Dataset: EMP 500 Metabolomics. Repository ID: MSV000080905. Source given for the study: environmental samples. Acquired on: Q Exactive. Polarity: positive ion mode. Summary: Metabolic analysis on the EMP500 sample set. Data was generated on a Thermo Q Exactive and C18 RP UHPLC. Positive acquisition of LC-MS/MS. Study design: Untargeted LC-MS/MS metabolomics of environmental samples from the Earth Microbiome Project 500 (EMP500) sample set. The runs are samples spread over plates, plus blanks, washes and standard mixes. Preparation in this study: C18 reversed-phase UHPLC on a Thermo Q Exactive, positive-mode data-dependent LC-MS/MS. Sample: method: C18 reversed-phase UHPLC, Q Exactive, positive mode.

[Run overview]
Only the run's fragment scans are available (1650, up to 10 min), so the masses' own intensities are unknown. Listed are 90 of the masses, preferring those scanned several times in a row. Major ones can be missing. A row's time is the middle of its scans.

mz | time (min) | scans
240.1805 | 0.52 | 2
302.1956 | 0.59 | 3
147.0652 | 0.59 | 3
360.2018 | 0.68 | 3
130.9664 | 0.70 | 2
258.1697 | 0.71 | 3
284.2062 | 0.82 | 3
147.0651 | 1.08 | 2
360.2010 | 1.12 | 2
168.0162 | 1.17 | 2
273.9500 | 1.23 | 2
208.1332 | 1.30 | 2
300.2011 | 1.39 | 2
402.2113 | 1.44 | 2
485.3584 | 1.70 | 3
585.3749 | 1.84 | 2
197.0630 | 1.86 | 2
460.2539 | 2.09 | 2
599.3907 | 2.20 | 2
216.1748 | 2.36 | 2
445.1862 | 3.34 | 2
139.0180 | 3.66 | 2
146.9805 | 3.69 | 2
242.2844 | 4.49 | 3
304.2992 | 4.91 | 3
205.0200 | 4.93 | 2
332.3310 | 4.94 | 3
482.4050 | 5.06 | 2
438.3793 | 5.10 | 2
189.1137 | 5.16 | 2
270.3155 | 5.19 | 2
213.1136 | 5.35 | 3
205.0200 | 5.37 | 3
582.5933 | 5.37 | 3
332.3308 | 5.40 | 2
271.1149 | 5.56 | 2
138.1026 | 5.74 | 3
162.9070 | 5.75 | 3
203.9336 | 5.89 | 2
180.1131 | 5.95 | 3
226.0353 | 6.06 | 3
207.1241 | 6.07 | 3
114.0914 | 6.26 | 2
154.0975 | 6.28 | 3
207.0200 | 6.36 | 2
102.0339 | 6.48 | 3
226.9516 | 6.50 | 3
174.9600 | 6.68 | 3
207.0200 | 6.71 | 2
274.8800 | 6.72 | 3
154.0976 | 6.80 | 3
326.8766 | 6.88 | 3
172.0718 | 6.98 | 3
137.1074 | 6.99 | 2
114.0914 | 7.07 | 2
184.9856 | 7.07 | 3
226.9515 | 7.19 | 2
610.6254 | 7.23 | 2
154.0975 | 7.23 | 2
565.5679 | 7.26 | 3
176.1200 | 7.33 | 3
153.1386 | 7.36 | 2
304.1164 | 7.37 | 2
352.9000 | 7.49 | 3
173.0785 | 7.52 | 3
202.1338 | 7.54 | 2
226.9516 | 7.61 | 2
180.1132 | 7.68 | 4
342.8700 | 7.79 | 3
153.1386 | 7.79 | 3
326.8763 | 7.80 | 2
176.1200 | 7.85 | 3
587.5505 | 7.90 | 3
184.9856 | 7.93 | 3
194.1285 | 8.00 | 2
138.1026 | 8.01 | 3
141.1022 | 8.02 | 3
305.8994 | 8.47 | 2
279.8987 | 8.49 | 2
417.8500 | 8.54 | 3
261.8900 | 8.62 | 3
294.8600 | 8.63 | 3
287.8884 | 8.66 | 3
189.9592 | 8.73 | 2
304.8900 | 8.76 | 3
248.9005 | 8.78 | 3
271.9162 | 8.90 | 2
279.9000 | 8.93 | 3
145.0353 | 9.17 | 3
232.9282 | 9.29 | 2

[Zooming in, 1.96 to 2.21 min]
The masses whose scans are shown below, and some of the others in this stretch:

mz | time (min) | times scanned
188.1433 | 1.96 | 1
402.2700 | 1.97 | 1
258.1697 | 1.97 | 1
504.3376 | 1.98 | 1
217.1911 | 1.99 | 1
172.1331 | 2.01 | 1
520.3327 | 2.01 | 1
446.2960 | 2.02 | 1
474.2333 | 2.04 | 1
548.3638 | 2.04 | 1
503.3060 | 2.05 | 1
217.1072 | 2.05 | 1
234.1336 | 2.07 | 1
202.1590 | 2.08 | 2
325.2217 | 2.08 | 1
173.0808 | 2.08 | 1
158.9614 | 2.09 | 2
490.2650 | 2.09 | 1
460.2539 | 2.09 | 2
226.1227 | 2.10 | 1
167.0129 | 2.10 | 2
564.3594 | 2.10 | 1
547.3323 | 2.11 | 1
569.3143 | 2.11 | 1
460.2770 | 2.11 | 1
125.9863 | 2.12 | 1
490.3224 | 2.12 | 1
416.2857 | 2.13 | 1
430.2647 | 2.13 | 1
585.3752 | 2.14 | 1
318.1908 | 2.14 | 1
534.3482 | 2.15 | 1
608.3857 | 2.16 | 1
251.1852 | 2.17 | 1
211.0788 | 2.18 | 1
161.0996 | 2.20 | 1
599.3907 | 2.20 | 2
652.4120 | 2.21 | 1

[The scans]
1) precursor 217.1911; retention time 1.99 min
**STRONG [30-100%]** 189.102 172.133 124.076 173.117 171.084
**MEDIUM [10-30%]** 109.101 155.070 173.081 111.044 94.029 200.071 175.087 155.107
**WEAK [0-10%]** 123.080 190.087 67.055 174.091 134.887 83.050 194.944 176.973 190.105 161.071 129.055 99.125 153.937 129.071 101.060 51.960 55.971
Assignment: Best ion formula, uncertain: C11H25N2O2+. This scan alone may not settle the call.

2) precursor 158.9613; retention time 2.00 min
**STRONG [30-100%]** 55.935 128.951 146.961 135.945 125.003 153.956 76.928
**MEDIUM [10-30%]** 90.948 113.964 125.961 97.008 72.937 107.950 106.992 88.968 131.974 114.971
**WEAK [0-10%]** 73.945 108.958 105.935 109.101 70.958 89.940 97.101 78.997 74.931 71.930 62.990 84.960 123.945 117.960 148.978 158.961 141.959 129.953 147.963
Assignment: Likely salt cluster ion. Estimated probability 0.80.

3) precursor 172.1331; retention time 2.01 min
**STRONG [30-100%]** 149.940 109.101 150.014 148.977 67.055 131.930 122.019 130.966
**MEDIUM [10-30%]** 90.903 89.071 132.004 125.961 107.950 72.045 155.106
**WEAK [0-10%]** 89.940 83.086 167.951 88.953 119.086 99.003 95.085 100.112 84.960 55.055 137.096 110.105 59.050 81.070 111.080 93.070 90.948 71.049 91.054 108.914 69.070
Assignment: Best ion formula, uncertain: C9H18NO2+. Some main peaks are unassigned, so the spectrum may be mixed.

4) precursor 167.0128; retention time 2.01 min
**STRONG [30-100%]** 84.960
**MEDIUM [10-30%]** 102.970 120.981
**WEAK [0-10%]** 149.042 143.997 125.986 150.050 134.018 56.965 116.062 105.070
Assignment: Probably not a sample metabolite as such: calcium adduct ion, CaC5H7N2O2+. Estimated probability 0.89.

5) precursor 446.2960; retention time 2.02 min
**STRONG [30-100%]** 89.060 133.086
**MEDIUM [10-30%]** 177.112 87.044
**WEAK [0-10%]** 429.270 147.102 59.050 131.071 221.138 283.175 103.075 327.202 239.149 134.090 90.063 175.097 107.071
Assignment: C19H44NO10+; most likely C19H40O10 as [M+NH4]+. No structure assigned. Estimated probability 0.99. Class: Organooxygen compounds.
Possible structures for C19H40O10 [M+NH4]+ (probability):
- CC(O)COCCOCCOCCOCCOCCOCCOCCOCCO (0.27)
- CC(CO)OCCOCCOCCOCCOCCOCCOCCOCCO (in silico) (0.09)
- nonaethylene glycol monomethyl ether, COCCOCCOCCOCCOCCOCCOCCOCCOCCO (0.07)
- OCCCOCCOCCOCCOCCOCCOCCOCCOCCO (in silico) (0.04)
- something else (0.53)
Annotated peaks:
- 87.044: C4H7O2+
- 89.060: C4H9O2+
- 133.086: C6H13O3+
- 177.112: C8H17O4+
- 429.270: C19H41O10+ (NH3 lost)

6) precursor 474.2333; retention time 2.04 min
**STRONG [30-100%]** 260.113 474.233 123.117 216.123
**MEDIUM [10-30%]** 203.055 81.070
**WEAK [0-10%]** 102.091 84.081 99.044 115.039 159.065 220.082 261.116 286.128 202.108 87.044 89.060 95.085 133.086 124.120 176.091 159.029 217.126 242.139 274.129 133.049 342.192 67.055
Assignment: Best ion formula, uncertain: C22H36NO10+. Estimated probability 0.70.
Annotated peaks:
- 81.070: C6H9+
- 84.081: C5H10N+
- 99.044: C5H7O2+
- 102.091: C5H12NO+
- 115.039: C5H7O3+
- 123.117: C9H15+
- 159.065: C7H11O4+
- 203.055: C8H11O6+
- 216.123: C10H18NO4+
- 220.082: C8H14NO6+
- 260.113: C11H18NO6+
- 474.233: C22H36NO10+ precursor

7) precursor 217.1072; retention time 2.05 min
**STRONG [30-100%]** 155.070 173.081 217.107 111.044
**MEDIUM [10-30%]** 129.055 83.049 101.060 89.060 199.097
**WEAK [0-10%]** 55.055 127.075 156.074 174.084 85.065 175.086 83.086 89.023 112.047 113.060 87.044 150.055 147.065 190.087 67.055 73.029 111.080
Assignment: The ion is C10H17O5+. Estimated probability 0.99.
Annotated peaks:
- 55.055: C4H7+
- 83.049: C5H7O+
- 89.060: C4H9O2+
- 101.060: C5H9O2+
- 111.044: C6H7O2+
- 127.075: C7H11O2+ (C3H6O3 lost)
- 129.055: C6H9O3+ (C4H8O2 lost)
- 155.070: C8H11O3+ (C2H6O2 lost)
- 173.081: C8H13O4+ (C2H4O lost)
- 199.097: C10H15O4+ (H2O lost)
- 217.107: C10H17O5+ precursor

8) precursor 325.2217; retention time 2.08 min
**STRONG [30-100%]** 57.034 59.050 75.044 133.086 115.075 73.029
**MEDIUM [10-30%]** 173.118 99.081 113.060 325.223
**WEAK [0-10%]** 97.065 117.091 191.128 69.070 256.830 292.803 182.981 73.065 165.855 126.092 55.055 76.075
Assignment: C15H33O7+; most likely C15H32O7 as [M+H]+. No structure assigned. Estimated probability 0.94.
Possible structures for C15H32O7 [M+H]+ (probability):
- CC(O)COCC(COCC(C)OCC(C)O)OCC(C)O (0.12)
- CC(O)COC(C)COCC(O)COC(C)COC(C)CO (0.05)
- something else (0.83)
Annotated peaks:
- 55.055: C4H7+
- 57.034: C3H5O+
- 59.050: C3H7O+
- 69.070: C5H9+
- 73.029: C3H5O2+
- 73.065: C4H9O+
- 75.044: C3H7O2+
- 97.065: C6H9O+
- 99.081: C6H11O+
- 113.060: C6H9O2+
- 115.075: C6H11O2+
- 117.091: C6H13O2+
- 133.086: C6H13O3+
- 173.118: C9H17O3+
- 191.128: C9H19O4+
- 325.223: C15H33O7+ precursor

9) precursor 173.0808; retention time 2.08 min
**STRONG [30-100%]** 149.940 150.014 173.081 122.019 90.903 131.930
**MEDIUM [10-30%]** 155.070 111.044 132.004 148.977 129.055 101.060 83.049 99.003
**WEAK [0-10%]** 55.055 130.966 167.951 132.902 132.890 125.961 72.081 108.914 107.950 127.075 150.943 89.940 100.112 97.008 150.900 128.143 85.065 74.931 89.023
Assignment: The ion is C8H13O4+. May be an in-source fragment. Some main peaks are unassigned, so the spectrum may be mixed.

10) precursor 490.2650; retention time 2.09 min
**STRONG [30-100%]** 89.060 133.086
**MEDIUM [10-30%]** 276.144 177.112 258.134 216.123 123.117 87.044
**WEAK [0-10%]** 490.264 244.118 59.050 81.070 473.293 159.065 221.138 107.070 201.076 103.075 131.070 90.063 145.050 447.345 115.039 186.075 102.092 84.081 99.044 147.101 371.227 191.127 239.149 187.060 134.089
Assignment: Best ion formula, uncertain: C23H40NO10+. Estimated probability 0.82.
Annotated peaks:
- 59.050: C3H7O+
- 81.070: C6H9+
- 87.044: C4H7O2+
- 89.060: C4H9O2+
- 123.117: C9H15+
- 133.086: C6H13O3+
- 177.112: C8H17O4+
- 216.123: C10H18NO4+
- 244.118: C11H18NO5+
- 258.134: C12H20NO5+
- 276.144: C12H22NO6+
- 490.264: C23H40NO10+ precursor

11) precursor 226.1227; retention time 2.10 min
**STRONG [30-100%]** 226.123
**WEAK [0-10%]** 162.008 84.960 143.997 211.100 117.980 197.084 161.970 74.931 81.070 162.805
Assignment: Best ion formula, uncertain: C15H16NO+. This scan alone may not settle the call.

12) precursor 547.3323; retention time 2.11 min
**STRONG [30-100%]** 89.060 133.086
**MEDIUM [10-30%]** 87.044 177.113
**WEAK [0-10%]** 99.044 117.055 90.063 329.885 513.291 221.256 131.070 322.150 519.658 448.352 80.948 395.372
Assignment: Likely dodecaethylene glycol, OCCOCCOCCOCCOCCOCCOCCOCCOCCOCCOCCOCCO (C24H50O13, [M+H]+). Estimated probability 0.83. Class: Organooxygen compounds.
Possible structures for C24H50O13 [M+H]+ (probability):
- dodecaethylene glycol, OCCOCCOCCOCCOCCOCCOCCOCCOCCOCCOCCOCCO (0.83)
- something else (0.17)
Annotated peaks:
- 87.044: C4H7O2+
- 89.060: C4H9O2+ from *CCOCCO
- 133.086: C6H13O3+ from *CCOCCOCCO
- 177.113: C8H17O4+ from *CCOCCOCCOCCO

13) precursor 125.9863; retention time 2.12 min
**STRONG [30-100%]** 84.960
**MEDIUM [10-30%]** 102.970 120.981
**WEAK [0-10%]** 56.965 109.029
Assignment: Probably not a sample metabolite as such: calcium adduct ion, CaC3H4NO2+. Estimated probability 0.65.

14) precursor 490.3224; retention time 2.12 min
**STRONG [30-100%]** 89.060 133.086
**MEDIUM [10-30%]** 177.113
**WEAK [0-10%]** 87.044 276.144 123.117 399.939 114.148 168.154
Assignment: C21H48NO11+; most likely C21H44O11 as [M+NH4]+. No structure assigned. Estimated probability 0.99.
Annotated peaks:
- 87.044: C4H7O2+
- 89.060: C4H9O2+
- 123.117: C9H15+
- 133.086: C6H13O3+
- 177.113: C8H17O4+

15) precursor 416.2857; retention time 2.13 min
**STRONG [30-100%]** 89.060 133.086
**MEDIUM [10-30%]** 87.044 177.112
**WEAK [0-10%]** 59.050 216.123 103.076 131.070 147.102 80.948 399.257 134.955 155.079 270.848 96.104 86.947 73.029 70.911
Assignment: C18H42NO9+; most likely C18H38O9 as [M+NH4]+. No structure assigned. Estimated probability 0.97. Class: Organooxygen compounds.
Possible structures for C18H38O9 [M+NH4]+ (probability):
- CC(O)COC(C)COCCOCCOCCOCCOCCOCCO (in silico) (0.13)
- COCCOCCOCCOCCOCCOCCOCCOCCCO (0.05)
- COCCOCCOCCOCCOCCOCCOCCOCCOC (0.05)
- CC(CO)OCC(C)OCCOCCOCCOCCOCCOCCO (in silico) (0.03)
- something else (0.74)
Annotated peaks:
- 59.050: C3H7O+
- 73.029: C3H5O2+
- 87.044: C4H7O2+
- 89.060: C4H9O2+
- 103.076: C5H11O2+
- 131.070: C6H11O3+
- 133.086: C6H13O3+
- 147.102: C7H15O3+
- 177.112: C8H17O4+
- 216.123: C10H18NO4+
- 399.257: C18H39O9+ (NH3 lost)

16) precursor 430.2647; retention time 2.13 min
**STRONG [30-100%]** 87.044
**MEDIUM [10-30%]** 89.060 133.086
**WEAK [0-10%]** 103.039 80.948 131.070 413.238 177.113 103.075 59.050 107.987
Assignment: C18H40NO10+; most likely C18H36O10 as [M+NH4]+. No structure assigned. Estimated probability 1.00.
Possible structures for C18H36O10 [M+NH4]+ (probability):
- CC(=O)OCCOCCOCCOCCOCCOCCOCCOCCO (in silico) (0.19)
- OCCOCCOCCOC=COCCOCCOCCOCCOCCO (0.04)
- something else (0.77)
Annotated peaks:
- 87.044: C4H7O2+
- 89.060: C4H9O2+
- 103.039: C4H7O3+
- 133.086: C6H13O3+

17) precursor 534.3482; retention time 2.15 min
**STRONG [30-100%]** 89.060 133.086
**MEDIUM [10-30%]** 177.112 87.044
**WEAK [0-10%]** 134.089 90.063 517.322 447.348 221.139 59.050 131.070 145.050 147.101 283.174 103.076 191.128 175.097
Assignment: C23H52NO12+; most likely C23H48O12 as [M+NH4]+. No structure assigned. Estimated probability 0.99. Class: Organooxygen compounds.
Annotated peaks:
- 87.044: C4H7O2+
- 89.060: C4H9O2+
- 133.086: C6H13O3+
- 177.112: C8H17O4+

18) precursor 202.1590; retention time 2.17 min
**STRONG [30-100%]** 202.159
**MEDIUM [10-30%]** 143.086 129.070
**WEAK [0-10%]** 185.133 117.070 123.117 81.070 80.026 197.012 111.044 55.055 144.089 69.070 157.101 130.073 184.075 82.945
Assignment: The ion is C14H20N+. Estimated probability 1.00.
Annotated peaks:
- 55.055: C4H7+
- 81.070: C6H9+
- 117.070: C9H9+ (C5H11N lost)
- 123.117: C9H15+ (C5H5N lost)
- 129.070: C10H9+ (C4H11N lost)
- 143.086: C11H11+ (C3H9N lost)
- 185.133: C14H17+ (NH3 lost)
- 202.159: C14H20N+ precursor

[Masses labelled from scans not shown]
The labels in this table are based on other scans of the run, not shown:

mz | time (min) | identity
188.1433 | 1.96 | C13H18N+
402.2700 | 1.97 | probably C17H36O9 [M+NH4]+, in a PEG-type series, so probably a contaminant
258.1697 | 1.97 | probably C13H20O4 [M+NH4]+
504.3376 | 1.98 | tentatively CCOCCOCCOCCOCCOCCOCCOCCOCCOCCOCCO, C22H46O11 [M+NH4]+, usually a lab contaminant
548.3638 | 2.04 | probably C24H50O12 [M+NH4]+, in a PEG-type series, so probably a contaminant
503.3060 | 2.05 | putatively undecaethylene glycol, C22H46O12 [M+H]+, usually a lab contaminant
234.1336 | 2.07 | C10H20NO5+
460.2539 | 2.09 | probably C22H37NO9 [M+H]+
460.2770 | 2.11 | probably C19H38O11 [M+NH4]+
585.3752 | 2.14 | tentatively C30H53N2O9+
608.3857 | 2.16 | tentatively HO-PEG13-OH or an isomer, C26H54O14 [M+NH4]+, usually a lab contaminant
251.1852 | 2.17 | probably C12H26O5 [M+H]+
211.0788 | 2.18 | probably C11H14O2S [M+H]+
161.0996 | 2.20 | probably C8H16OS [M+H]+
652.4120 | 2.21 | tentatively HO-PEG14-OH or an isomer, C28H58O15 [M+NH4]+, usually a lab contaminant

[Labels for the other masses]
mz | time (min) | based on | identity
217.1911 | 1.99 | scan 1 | tentatively C11H25N2O2+
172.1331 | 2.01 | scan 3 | tentatively C9H18NO2+ (the spectrum may be mixed)
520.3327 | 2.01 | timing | probably [M+NH4]+ of the molecule that gives 503.3060 (putatively undecaethylene glycol), usually a lab contaminant
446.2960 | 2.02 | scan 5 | probably C19H40O10 [M+NH4]+, in a PEG-type series, so probably a contaminant
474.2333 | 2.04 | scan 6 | tentatively C22H36NO10+
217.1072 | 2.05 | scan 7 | C10H17O5+
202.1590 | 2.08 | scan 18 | C14H20N+
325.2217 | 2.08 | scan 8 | probably C15H32O7 [M+H]+
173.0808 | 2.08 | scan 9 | probably C8H13O4+ (the spectrum may be mixed)
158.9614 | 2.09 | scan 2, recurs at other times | probably a salt cluster ion (perhaps background, or a peak's tail)
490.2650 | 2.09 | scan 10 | tentatively C23H40NO10+
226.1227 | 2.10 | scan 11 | tentatively C15H16NO+
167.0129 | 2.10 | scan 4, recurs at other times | probably a calcium adduct ion (perhaps background, or a peak's tail)
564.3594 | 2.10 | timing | probably [M+NH4]+ of the molecule that gives 547.3323 (likely dodecaethylene glycol), usually a lab contaminant
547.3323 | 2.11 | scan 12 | likely dodecaethylene glycol, C24H50O13 [M+H]+, usually a lab contaminant
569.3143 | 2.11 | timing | probably [M+Na]+ of the molecule that gives 547.3323 (likely dodecaethylene glycol), usually a lab contaminant
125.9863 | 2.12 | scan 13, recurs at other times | probably a calcium adduct ion (perhaps background, or a peak's tail)
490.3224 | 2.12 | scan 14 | probably C21H44O11 [M+NH4]+, in a PEG-type series, so probably a contaminant
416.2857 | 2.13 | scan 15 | probably C18H38O9 [M+NH4]+, in a PEG-type series, so probably a contaminant
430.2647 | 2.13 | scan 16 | probably C18H36O10 [M+NH4]+
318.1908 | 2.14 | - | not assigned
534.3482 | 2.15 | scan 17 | probably C23H48O12 [M+NH4]+, in a PEG-type series, so probably a contaminant
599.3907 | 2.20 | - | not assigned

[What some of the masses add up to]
- At 2.05 min, 2 masses probably come from one molecule, putatively undecaethylene glycol (C22H46O12), usually a lab contaminant: 503.3060 [M+H]+ and 520.3327 [M+NH4]+.
- At 2.11 min, 3 masses probably come from one molecule, likely dodecaethylene glycol (C24H50O13), usually a lab contaminant: 547.3323 [M+H]+, 569.3143 [M+Na]+ and 564.3594 [M+NH4]+.